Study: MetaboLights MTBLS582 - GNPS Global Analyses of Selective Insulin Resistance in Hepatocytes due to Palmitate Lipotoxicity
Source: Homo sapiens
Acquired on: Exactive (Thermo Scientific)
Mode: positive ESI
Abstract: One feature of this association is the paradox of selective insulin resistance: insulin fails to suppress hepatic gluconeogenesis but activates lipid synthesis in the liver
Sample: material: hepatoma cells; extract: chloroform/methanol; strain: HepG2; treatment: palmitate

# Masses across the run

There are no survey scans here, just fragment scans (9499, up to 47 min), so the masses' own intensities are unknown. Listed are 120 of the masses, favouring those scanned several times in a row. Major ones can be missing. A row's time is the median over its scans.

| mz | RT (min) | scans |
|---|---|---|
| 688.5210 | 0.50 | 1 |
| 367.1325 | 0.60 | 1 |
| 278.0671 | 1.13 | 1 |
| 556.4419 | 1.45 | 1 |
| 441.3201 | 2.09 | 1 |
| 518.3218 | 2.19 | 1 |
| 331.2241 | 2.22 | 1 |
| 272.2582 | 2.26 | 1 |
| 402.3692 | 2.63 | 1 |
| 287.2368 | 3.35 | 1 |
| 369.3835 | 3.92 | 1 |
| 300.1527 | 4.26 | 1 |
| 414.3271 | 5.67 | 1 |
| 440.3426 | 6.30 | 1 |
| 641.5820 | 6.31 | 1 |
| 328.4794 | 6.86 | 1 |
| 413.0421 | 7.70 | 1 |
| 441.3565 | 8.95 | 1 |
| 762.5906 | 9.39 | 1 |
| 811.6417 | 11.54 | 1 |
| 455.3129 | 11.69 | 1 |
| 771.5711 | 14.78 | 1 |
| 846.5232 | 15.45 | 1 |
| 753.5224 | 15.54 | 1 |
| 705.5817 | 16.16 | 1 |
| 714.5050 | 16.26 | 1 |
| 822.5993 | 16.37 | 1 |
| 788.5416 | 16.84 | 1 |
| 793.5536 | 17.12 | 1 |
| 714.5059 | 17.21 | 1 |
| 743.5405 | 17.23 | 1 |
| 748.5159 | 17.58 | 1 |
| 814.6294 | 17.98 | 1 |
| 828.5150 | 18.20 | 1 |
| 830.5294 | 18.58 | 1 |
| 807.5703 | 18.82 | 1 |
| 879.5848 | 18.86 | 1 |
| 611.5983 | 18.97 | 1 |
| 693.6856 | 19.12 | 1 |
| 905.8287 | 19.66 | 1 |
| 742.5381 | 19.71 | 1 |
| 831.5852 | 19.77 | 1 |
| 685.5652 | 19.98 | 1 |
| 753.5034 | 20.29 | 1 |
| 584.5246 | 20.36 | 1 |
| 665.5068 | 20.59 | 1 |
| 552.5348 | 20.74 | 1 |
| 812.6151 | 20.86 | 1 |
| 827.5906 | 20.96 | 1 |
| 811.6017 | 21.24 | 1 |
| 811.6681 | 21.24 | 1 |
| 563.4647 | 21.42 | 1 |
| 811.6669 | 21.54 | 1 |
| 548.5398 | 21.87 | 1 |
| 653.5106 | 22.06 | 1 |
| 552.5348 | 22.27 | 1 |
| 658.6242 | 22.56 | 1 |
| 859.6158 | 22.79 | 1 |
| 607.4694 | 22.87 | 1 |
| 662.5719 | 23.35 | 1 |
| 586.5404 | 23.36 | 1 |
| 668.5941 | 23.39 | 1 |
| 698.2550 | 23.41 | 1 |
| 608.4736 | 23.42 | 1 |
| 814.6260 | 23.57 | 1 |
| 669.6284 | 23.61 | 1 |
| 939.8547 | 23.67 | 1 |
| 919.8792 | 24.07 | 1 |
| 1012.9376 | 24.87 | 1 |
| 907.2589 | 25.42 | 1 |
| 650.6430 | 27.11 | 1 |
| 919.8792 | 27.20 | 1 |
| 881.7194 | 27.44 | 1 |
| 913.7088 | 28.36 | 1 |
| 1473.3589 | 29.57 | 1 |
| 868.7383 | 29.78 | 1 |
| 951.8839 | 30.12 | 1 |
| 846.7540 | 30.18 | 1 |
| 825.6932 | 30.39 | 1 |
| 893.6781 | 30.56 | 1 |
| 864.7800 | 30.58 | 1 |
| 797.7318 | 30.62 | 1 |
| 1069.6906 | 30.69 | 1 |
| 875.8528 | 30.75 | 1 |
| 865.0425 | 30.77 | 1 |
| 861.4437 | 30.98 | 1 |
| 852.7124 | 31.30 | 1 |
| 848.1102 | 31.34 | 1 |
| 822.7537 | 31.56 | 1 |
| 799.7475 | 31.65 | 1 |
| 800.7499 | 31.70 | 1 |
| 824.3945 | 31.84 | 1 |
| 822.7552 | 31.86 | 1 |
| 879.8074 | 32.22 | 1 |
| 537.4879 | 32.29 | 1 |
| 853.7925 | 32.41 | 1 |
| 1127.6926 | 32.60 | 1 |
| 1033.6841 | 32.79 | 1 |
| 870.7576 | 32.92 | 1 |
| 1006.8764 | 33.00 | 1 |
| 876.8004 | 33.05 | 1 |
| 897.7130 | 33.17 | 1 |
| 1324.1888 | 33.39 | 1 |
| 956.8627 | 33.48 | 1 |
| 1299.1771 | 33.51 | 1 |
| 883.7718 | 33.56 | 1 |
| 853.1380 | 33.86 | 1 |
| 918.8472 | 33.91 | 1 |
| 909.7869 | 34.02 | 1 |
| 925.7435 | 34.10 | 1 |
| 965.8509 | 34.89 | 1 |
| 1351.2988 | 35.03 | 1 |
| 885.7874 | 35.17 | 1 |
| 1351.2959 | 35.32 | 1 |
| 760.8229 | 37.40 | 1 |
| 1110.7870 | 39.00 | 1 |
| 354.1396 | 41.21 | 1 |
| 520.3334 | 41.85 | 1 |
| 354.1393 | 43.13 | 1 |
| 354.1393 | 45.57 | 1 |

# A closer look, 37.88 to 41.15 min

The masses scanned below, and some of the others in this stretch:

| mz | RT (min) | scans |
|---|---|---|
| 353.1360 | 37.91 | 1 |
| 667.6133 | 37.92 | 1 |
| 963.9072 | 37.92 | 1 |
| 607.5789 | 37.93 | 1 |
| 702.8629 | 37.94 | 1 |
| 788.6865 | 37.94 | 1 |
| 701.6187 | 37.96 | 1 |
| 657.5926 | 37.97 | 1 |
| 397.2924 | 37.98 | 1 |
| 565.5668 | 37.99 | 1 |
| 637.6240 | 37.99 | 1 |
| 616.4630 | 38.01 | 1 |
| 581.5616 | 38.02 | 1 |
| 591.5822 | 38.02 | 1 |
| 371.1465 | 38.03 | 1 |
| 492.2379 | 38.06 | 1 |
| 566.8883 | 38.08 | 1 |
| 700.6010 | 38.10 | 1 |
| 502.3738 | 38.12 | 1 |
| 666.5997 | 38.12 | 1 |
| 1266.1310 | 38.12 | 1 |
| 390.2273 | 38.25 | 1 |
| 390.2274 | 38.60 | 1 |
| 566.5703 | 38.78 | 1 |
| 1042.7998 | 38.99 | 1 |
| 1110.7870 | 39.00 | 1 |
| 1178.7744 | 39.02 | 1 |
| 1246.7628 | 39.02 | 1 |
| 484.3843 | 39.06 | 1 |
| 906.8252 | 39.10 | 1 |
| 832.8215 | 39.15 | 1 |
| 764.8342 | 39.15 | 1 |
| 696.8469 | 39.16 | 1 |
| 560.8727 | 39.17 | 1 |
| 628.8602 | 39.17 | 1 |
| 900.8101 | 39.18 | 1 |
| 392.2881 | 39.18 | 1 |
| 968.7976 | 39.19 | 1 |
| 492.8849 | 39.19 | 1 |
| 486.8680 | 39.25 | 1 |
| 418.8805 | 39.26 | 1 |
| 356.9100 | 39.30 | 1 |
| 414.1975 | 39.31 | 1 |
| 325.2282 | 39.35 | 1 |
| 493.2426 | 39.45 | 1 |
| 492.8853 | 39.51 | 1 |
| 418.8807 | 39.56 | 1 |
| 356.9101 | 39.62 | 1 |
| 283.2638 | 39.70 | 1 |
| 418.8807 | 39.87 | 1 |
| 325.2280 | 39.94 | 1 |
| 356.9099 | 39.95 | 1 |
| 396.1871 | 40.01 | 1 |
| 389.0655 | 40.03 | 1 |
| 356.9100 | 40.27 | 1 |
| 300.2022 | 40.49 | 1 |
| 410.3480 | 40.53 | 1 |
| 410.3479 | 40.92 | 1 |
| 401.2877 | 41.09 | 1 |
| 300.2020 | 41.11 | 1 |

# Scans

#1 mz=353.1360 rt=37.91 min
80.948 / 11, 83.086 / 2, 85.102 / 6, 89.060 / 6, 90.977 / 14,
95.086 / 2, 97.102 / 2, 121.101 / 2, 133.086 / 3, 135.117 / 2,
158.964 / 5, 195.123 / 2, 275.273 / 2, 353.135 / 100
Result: Low-mass fragments fit 121.101 C9H13+, 97.102 C7H13+, 95.086 C7H11+, 89.060 C4H9O2+, 85.102 C6H13+, 83.086 C6H11+. Often a marker: 89.060 (polyethylene glycol unit); isomers are possible. No formula scored well. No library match.

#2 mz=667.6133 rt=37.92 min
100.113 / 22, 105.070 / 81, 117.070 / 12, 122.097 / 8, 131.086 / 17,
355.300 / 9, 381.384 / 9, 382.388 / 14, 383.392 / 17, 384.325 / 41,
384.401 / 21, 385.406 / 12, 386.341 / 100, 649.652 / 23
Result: Low-mass fragments fit 131.086 C10H11+, 122.097 C8H12N+, 117.070 C9H9+, 105.070 C8H9+, 100.113 C6H14N+. No formula scored well. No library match.

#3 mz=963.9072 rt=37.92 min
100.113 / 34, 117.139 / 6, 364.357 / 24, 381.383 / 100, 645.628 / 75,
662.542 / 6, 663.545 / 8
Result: Low-mass fragments fit 117.139 C6H17N2+, 100.113 C6H14N+. No formula scored well. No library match.

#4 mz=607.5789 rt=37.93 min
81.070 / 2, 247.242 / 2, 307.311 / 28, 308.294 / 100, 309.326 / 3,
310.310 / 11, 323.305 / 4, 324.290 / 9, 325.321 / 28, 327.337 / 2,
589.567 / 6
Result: Likely formula C38H74N2O3 ([M+H]+, ion C38H75N2O3+).

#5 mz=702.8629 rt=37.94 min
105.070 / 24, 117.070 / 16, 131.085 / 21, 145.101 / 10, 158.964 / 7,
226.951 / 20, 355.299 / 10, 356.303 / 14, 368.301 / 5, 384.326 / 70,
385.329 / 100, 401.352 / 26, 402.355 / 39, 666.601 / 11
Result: Low-mass fragments fit 117.070 C9H9+, 105.070 C8H9+. No formula scored well. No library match.

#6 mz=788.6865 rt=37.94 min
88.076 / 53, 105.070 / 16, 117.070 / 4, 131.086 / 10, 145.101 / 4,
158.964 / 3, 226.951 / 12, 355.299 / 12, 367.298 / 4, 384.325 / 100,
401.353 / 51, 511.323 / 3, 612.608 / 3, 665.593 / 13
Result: Low-mass fragments fit 131.086 C10H11+, 105.070 C8H9+, 88.076 C4H10NO+. No formula scored well. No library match.

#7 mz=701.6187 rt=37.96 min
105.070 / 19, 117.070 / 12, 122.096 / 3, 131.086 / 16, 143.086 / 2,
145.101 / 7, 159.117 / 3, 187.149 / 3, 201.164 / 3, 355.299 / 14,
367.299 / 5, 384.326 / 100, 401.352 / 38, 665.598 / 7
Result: Tentative composition C44H81N2O4+. Class: Fatty Acyls.
Assigned peaks:
145.101 = C11H13+
131.086 = C10H11+
117.070 = C9H9+
105.070 = C8H9+
Possible structures for C44H80N2O4 [M+H]+ (probability):
0.42 CCCCCCC(O)CCCCCCCCCCC(=O)NCc1cccc(CNC(=O)CCCCCCCCCCC(O)CCCCCC)c1
0.58 something else

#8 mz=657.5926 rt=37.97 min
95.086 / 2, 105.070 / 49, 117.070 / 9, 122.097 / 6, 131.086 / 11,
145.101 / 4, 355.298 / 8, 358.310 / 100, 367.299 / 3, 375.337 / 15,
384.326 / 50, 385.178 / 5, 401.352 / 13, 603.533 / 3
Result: Tentative composition C42H77N2O3+.

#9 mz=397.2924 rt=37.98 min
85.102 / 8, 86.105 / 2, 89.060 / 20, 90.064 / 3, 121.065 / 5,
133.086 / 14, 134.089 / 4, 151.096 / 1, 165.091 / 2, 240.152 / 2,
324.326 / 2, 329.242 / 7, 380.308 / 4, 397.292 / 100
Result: Low-mass fragments fit 133.086 C6H13O3+, 121.065 C8H9O+, 89.060 C4H9O2+, 85.102 C6H13+. Often a marker: 133.086 (polyethylene glycol unit), 89.060 (polyethylene glycol unit); isomers are possible. No formula scored well. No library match.

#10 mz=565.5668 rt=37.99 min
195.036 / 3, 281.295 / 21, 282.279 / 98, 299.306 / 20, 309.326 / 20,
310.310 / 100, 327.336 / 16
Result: Tentative composition C36H73N2O2+. The call may need more than this one scan.

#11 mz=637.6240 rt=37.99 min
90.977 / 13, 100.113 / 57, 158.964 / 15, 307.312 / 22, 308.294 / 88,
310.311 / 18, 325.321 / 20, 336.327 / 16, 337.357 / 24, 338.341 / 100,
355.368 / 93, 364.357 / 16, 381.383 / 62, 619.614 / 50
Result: Likely formula C40H80N2O3 ([M+H]+, ion C40H81N2O3+).

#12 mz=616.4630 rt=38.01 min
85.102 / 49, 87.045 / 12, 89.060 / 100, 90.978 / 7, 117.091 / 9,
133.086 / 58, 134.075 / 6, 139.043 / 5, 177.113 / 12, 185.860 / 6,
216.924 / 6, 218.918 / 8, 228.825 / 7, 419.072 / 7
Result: [M+NH4]+ of C30H62O11; a weak lead is CCCCCCCCCCOCCOCCOCCOCCOCCOCCOCCOCCOCCOCCO or something close to it. Class: Organooxygen compounds.
Assigned peaks:
177.113 = C8H17O4+
133.086 = C6H13O3+
117.091 = C6H13O2+
89.060 = C4H9O2+
87.045 = C4H7O2+
85.102 = C6H13+
Possible structures for C30H62O11 [M+NH4]+ (probability):
0.36 CCCCCCCCCCOCCOCCOCCOCCOCCOCCOCCOCCOCCOCCO
0.64 something else

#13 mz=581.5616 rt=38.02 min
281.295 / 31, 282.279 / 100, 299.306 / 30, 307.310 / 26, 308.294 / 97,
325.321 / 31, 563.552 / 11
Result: Likely formula C36H72N2O3 ([M+H]+, ion C36H73N2O3+).

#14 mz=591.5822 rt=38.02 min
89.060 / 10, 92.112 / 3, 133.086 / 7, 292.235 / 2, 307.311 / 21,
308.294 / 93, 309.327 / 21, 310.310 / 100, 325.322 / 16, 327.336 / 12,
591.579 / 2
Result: Ion formula C38H75N2O2+; adduct and structure open. Another ion of the same compound would help confirm this.

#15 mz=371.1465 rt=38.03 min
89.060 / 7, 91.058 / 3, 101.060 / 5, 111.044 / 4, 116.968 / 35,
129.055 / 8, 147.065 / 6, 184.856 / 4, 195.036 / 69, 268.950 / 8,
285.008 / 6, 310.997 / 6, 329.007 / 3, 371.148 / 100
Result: Reads as metal adduct ion.

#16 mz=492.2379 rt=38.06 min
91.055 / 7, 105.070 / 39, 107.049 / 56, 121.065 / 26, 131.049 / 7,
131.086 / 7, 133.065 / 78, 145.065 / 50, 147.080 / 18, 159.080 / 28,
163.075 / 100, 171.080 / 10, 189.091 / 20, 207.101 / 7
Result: Likely formula C29H30O6 ([M+NH4]+, ion C29H34NO6+). Class: Benzene and substituted derivatives.
Assigned peaks:
189.091 = C12H13O2+
171.080 = C12H11O+
163.075 = C10H11O2+
159.080 = C11H11O+
147.080 = C10H11O+
145.065 = C10H9O+
133.065 = C9H9O+
131.086 = C10H11+
131.049 = C9H7O+
121.065 = C8H9O+
107.049 = C7H7O+
105.070 = C8H9+
91.055 = C7H7+
Possible structures for C29H30O6 [M+NH4]+ (probability):
0.09 c1ccc(OCC2CO2)c(Cc2cccc(Cc3ccccc3OCC3CO3)c2OCC2CO2)c1
0.06 CC(c1ccc(OCC2CO2)cc1)(c1ccc(OCC2CO2)cc1)c1ccc(OCC2CO2)cc1
0.04 c1cc(OCC2CO2)ccc1Cc1ccc(Cc2ccc(OCC3CO3)cc2)c(OCC2CO2)c1
0.81 something else

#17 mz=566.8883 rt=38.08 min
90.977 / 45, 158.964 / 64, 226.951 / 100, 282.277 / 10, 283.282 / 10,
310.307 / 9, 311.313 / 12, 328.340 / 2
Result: Reads as salt cluster ion.

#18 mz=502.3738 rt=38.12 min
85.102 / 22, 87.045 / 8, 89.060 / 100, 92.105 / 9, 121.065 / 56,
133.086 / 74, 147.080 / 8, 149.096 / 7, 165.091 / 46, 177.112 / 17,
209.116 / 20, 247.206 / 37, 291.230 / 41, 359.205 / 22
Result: Likely formula C27H48O7 ([M+NH4]+, ion C27H52NO7+). Class: Benzene and substituted derivatives.
Assigned peaks:
247.206 = C17H27O+
165.091 = C10H13O2+
149.096 = C10H13O+
147.080 = C10H11O+
121.065 = C8H9O+
87.045 = C4H7O2+
85.102 = C6H13+
Possible structures for C27H48O7 [M+NH4]+ (probability):
0.21 CCCCCCC(C)(C)c1ccc(OCCOCCOCCOCCOCCOCCO)cc1
0.14 CCCCCCCCCc1ccc(OCCOCCOCCOCCOCCOCCO)cc1
0.65 something else

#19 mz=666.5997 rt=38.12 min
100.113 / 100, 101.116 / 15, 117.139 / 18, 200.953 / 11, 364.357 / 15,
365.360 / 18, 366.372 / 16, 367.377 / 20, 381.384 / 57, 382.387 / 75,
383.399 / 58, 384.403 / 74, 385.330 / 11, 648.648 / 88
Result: Low-mass fragments fit 117.139 C6H17N2+, 100.113 C6H14N+. No formula scored well. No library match.

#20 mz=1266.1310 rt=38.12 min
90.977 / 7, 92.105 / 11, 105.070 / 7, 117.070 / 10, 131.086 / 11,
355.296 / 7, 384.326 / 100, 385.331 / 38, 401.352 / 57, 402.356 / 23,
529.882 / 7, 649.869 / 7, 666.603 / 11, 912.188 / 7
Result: Low-mass fragments fit 131.086 C10H11+, 117.070 C9H9+, 105.070 C8H9+. No formula scored well. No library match.

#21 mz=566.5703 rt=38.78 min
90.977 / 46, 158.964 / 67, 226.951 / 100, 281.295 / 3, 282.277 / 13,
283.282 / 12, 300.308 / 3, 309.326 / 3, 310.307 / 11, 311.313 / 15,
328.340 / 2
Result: Tentative composition C36H73N2O2+. The selected precursor is its M+1 isotope peak.

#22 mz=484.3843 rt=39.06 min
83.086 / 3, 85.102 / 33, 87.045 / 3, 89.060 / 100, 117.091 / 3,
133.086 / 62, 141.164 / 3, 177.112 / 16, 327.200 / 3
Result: [M+NH4]+ of C24H50O8; a weak lead is CCCCCCCCCCOCCOCCOCCOCCOCCOCCOCCO or something close to it. Class: Organooxygen compounds.
Assigned peaks:
177.112 = C8H17O4+
133.086 = C6H13O3+
89.060 = C4H9O2+
85.102 = C6H13+

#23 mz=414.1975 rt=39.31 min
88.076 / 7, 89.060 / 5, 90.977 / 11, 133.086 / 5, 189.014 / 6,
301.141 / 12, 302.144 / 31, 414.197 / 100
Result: Low-mass fragments fit 133.086 C6H13O3+, 89.060 C4H9O2+, 88.076 C4H10NO+. Often a marker: 133.086 (polyethylene glycol unit), 89.060 (polyethylene glycol unit); isomers are possible. No formula scored well. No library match.

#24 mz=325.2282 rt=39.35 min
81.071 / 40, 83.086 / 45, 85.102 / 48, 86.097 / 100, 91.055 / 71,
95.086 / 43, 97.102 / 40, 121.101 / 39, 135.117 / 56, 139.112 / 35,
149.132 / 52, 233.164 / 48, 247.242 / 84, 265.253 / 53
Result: Best structure, with high confidence: Denatonium, CC[N+](CC)(CC(=O)Nc1c(C)cccc1C)Cc1ccccc1 (C21H29N2O, [M]+).
Assigned peaks:
149.132 = C11H17+
139.112 = C9H15O+
135.117 = C10H15+
121.101 = C9H13+
97.102 = C7H13+
95.086 = C7H11+
91.055 = C7H7+ benzyl/tropylium
86.097 = C5H12N+
85.102 = C6H13+
83.086 = C6H11+
81.071 = C6H9+
Possible structures for C21H29N2O [M]+ (probability):
0.95 Denatonium, CC[N+](CC)(CC(=O)Nc1c(C)cccc1C)Cc1ccccc1
0.05 something else

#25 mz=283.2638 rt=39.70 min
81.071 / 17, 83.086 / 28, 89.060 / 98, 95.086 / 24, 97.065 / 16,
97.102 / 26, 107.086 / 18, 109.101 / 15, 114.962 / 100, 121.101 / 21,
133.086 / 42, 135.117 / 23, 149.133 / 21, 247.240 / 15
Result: Ion formula C18H35O2+; adduct and structure open.
Assigned peaks:
149.133 = C11H17+
135.117 = C10H15+
121.101 = C9H13+
109.101 = C8H13+
107.086 = C8H11+
97.102 = C7H13+
97.065 = C6H9O+
95.086 = C7H11+
83.086 = C6H11+
81.071 = C6H9+

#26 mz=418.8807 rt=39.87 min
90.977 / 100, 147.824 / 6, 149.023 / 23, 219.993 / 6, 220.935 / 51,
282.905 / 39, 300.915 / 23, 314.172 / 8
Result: Reads as inorganic or metal-containing ion.

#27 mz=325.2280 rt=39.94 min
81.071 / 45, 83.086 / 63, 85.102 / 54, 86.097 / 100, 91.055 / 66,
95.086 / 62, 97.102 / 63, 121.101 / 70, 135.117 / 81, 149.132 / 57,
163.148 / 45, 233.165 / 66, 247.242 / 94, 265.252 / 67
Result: Best structure, with high confidence: Denatonium, CC[N+](CC)(CC(=O)Nc1c(C)cccc1C)Cc1ccccc1 (C21H29N2O, [M]+).
Assigned peaks:
233.165 = C14H21N2O+
163.148 = C12H19+
149.132 = C11H17+
135.117 = C10H15+
121.101 = C9H13+
97.102 = C7H13+
95.086 = C7H11+
91.055 = C7H7+ benzyl/tropylium
86.097 = C5H12N+
85.102 = C6H13+
83.086 = C6H11+
81.071 = C6H9+
Possible structures for C21H29N2O [M]+ (probability):
0.95 Denatonium, CC[N+](CC)(CC(=O)Nc1c(C)cccc1C)Cc1ccccc1
0.05 something else

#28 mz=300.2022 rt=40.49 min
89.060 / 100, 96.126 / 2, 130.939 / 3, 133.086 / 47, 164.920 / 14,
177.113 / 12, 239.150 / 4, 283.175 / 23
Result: Best structure, with high confidence: Hexaethylene glycol, OCCOCCOCCOCCOCCOCCO (C12H26O7, [M+NH4]+). Class: Organooxygen compounds.
Assigned peaks:
283.175 = C12H27O7+
133.086 = C6H13O3+ (*CCOCCOCCO)
89.060 = C4H9O2+ (*CCOCCO)
Possible structures for C12H26O7 [M+NH4]+ (probability):
0.97 Hexaethylene glycol, OCCOCCOCCOCCOCCOCCO
0.03 something else

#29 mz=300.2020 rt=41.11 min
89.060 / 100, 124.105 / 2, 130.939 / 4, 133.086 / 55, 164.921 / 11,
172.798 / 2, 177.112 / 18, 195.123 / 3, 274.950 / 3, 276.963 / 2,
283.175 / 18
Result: Best structure, with high confidence: Hexaethylene glycol, OCCOCCOCCOCCOCCOCCO (C12H26O7, [M+NH4]+).
Assigned peaks:
133.086 = C6H13O3+ (*CCOCCOCCO)
89.060 = C4H9O2+ (*CCOCCO)
Possible structures for C12H26O7 [M+NH4]+ (probability):
0.97 Hexaethylene glycol, OCCOCCOCCOCCOCCOCCO
0.03 something else

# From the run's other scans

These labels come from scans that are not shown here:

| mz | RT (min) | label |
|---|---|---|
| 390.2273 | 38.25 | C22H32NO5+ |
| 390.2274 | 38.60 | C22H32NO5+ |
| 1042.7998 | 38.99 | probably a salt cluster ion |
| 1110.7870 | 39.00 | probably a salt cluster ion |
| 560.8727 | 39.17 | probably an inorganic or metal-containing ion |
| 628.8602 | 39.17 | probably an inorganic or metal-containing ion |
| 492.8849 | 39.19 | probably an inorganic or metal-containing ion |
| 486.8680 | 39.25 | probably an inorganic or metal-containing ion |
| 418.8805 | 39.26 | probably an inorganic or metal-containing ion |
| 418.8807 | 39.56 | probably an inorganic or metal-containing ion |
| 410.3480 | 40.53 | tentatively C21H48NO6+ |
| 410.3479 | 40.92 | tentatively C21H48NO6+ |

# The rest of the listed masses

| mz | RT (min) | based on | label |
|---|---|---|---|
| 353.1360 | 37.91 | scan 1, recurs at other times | unknown (perhaps background, or a peak's tail) |
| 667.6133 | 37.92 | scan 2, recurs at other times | unknown (perhaps background, or a peak's tail) |
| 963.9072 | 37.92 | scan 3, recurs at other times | unknown (perhaps background, or a peak's tail) |
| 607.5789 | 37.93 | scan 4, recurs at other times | probably C38H74N2O3 [M+H]+ (perhaps background, or a peak's tail) |
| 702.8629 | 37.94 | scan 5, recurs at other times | unknown (perhaps background, or a peak's tail) |
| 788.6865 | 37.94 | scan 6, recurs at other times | unknown (perhaps background, or a peak's tail) |
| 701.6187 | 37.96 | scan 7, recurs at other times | tentatively C44H81N2O4+ (perhaps background, or a peak's tail) |
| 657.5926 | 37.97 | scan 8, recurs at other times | tentatively C42H77N2O3+ (perhaps background, or a peak's tail) |
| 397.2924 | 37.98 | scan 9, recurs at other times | unknown (perhaps background, or a peak's tail) |
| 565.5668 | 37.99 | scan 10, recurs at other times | tentatively C36H73N2O2+ (perhaps background, or a peak's tail) |
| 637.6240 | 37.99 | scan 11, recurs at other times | probably C40H80N2O3 [M+H]+ (perhaps background, or a peak's tail) |
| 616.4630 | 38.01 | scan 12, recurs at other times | tentatively CCCCCCCCCCOCCOCCOCCOCCOCCOCCOCCOCCOCCOCCO or an isomer, C30H62O11 [M+NH4]+, usually a lab contaminant (perhaps background, or a peak's tail) |
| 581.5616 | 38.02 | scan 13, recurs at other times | probably C36H72N2O3 [M+H]+ (perhaps background, or a peak's tail) |
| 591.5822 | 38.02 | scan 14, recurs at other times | probably C38H75N2O2+ (perhaps background, or a peak's tail) |
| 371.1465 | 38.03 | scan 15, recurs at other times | probably a metal adduct ion (perhaps background, or a peak's tail) |
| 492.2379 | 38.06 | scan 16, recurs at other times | probably C29H30O6 [M+NH4]+ (perhaps background, or a peak's tail) |
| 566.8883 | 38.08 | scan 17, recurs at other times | probably a salt cluster ion (perhaps background, or a peak's tail) |
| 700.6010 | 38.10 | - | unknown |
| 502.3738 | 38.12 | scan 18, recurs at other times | probably C27H48O7 [M+NH4]+ (perhaps background, or a peak's tail) |
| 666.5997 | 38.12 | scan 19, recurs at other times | unknown (perhaps background, or a peak's tail) |
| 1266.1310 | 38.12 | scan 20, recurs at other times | unknown (perhaps background, or a peak's tail) |
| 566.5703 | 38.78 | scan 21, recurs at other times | perhaps an isotope peak of C36H73N2O2+ (perhaps background, or a peak's tail) |
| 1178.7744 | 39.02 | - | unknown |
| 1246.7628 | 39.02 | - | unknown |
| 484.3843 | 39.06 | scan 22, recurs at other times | tentatively CCCCCCCCCCOCCOCCOCCOCCOCCOCCOCCO or an isomer, C24H50O8 [M+NH4]+, usually a lab contaminant (perhaps background, or a peak's tail) |
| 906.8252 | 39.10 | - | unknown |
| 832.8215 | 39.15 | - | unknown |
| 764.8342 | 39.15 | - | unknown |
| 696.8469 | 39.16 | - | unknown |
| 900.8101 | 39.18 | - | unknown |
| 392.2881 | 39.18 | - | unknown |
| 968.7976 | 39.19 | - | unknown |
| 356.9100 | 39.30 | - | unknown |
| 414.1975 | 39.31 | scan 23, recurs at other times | unknown (perhaps background, or a peak's tail) |
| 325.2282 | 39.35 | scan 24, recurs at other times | Denatonium, C21H29N2O [M]+, usually a lab contaminant (perhaps background, or a peak's tail) |
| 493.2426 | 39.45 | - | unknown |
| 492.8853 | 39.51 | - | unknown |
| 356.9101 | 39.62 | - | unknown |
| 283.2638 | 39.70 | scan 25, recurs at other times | C18H35O2+ (perhaps background, or a peak's tail) |
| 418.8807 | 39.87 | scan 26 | probably an inorganic or metal-containing ion |
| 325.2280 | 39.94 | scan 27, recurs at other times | Denatonium, C21H29N2O [M]+, usually a lab contaminant (perhaps background, or a peak's tail) |
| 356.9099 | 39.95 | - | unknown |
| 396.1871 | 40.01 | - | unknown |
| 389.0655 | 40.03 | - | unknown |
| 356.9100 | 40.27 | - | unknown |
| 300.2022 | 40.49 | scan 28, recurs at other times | Hexaethylene glycol, C12H26O7 [M+NH4]+, usually a lab contaminant (perhaps background, or a peak's tail) |
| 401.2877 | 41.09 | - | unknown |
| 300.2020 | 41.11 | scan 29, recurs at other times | Hexaethylene glycol, C12H26O7 [M+NH4]+, usually a lab contaminant (perhaps background, or a peak's tail) |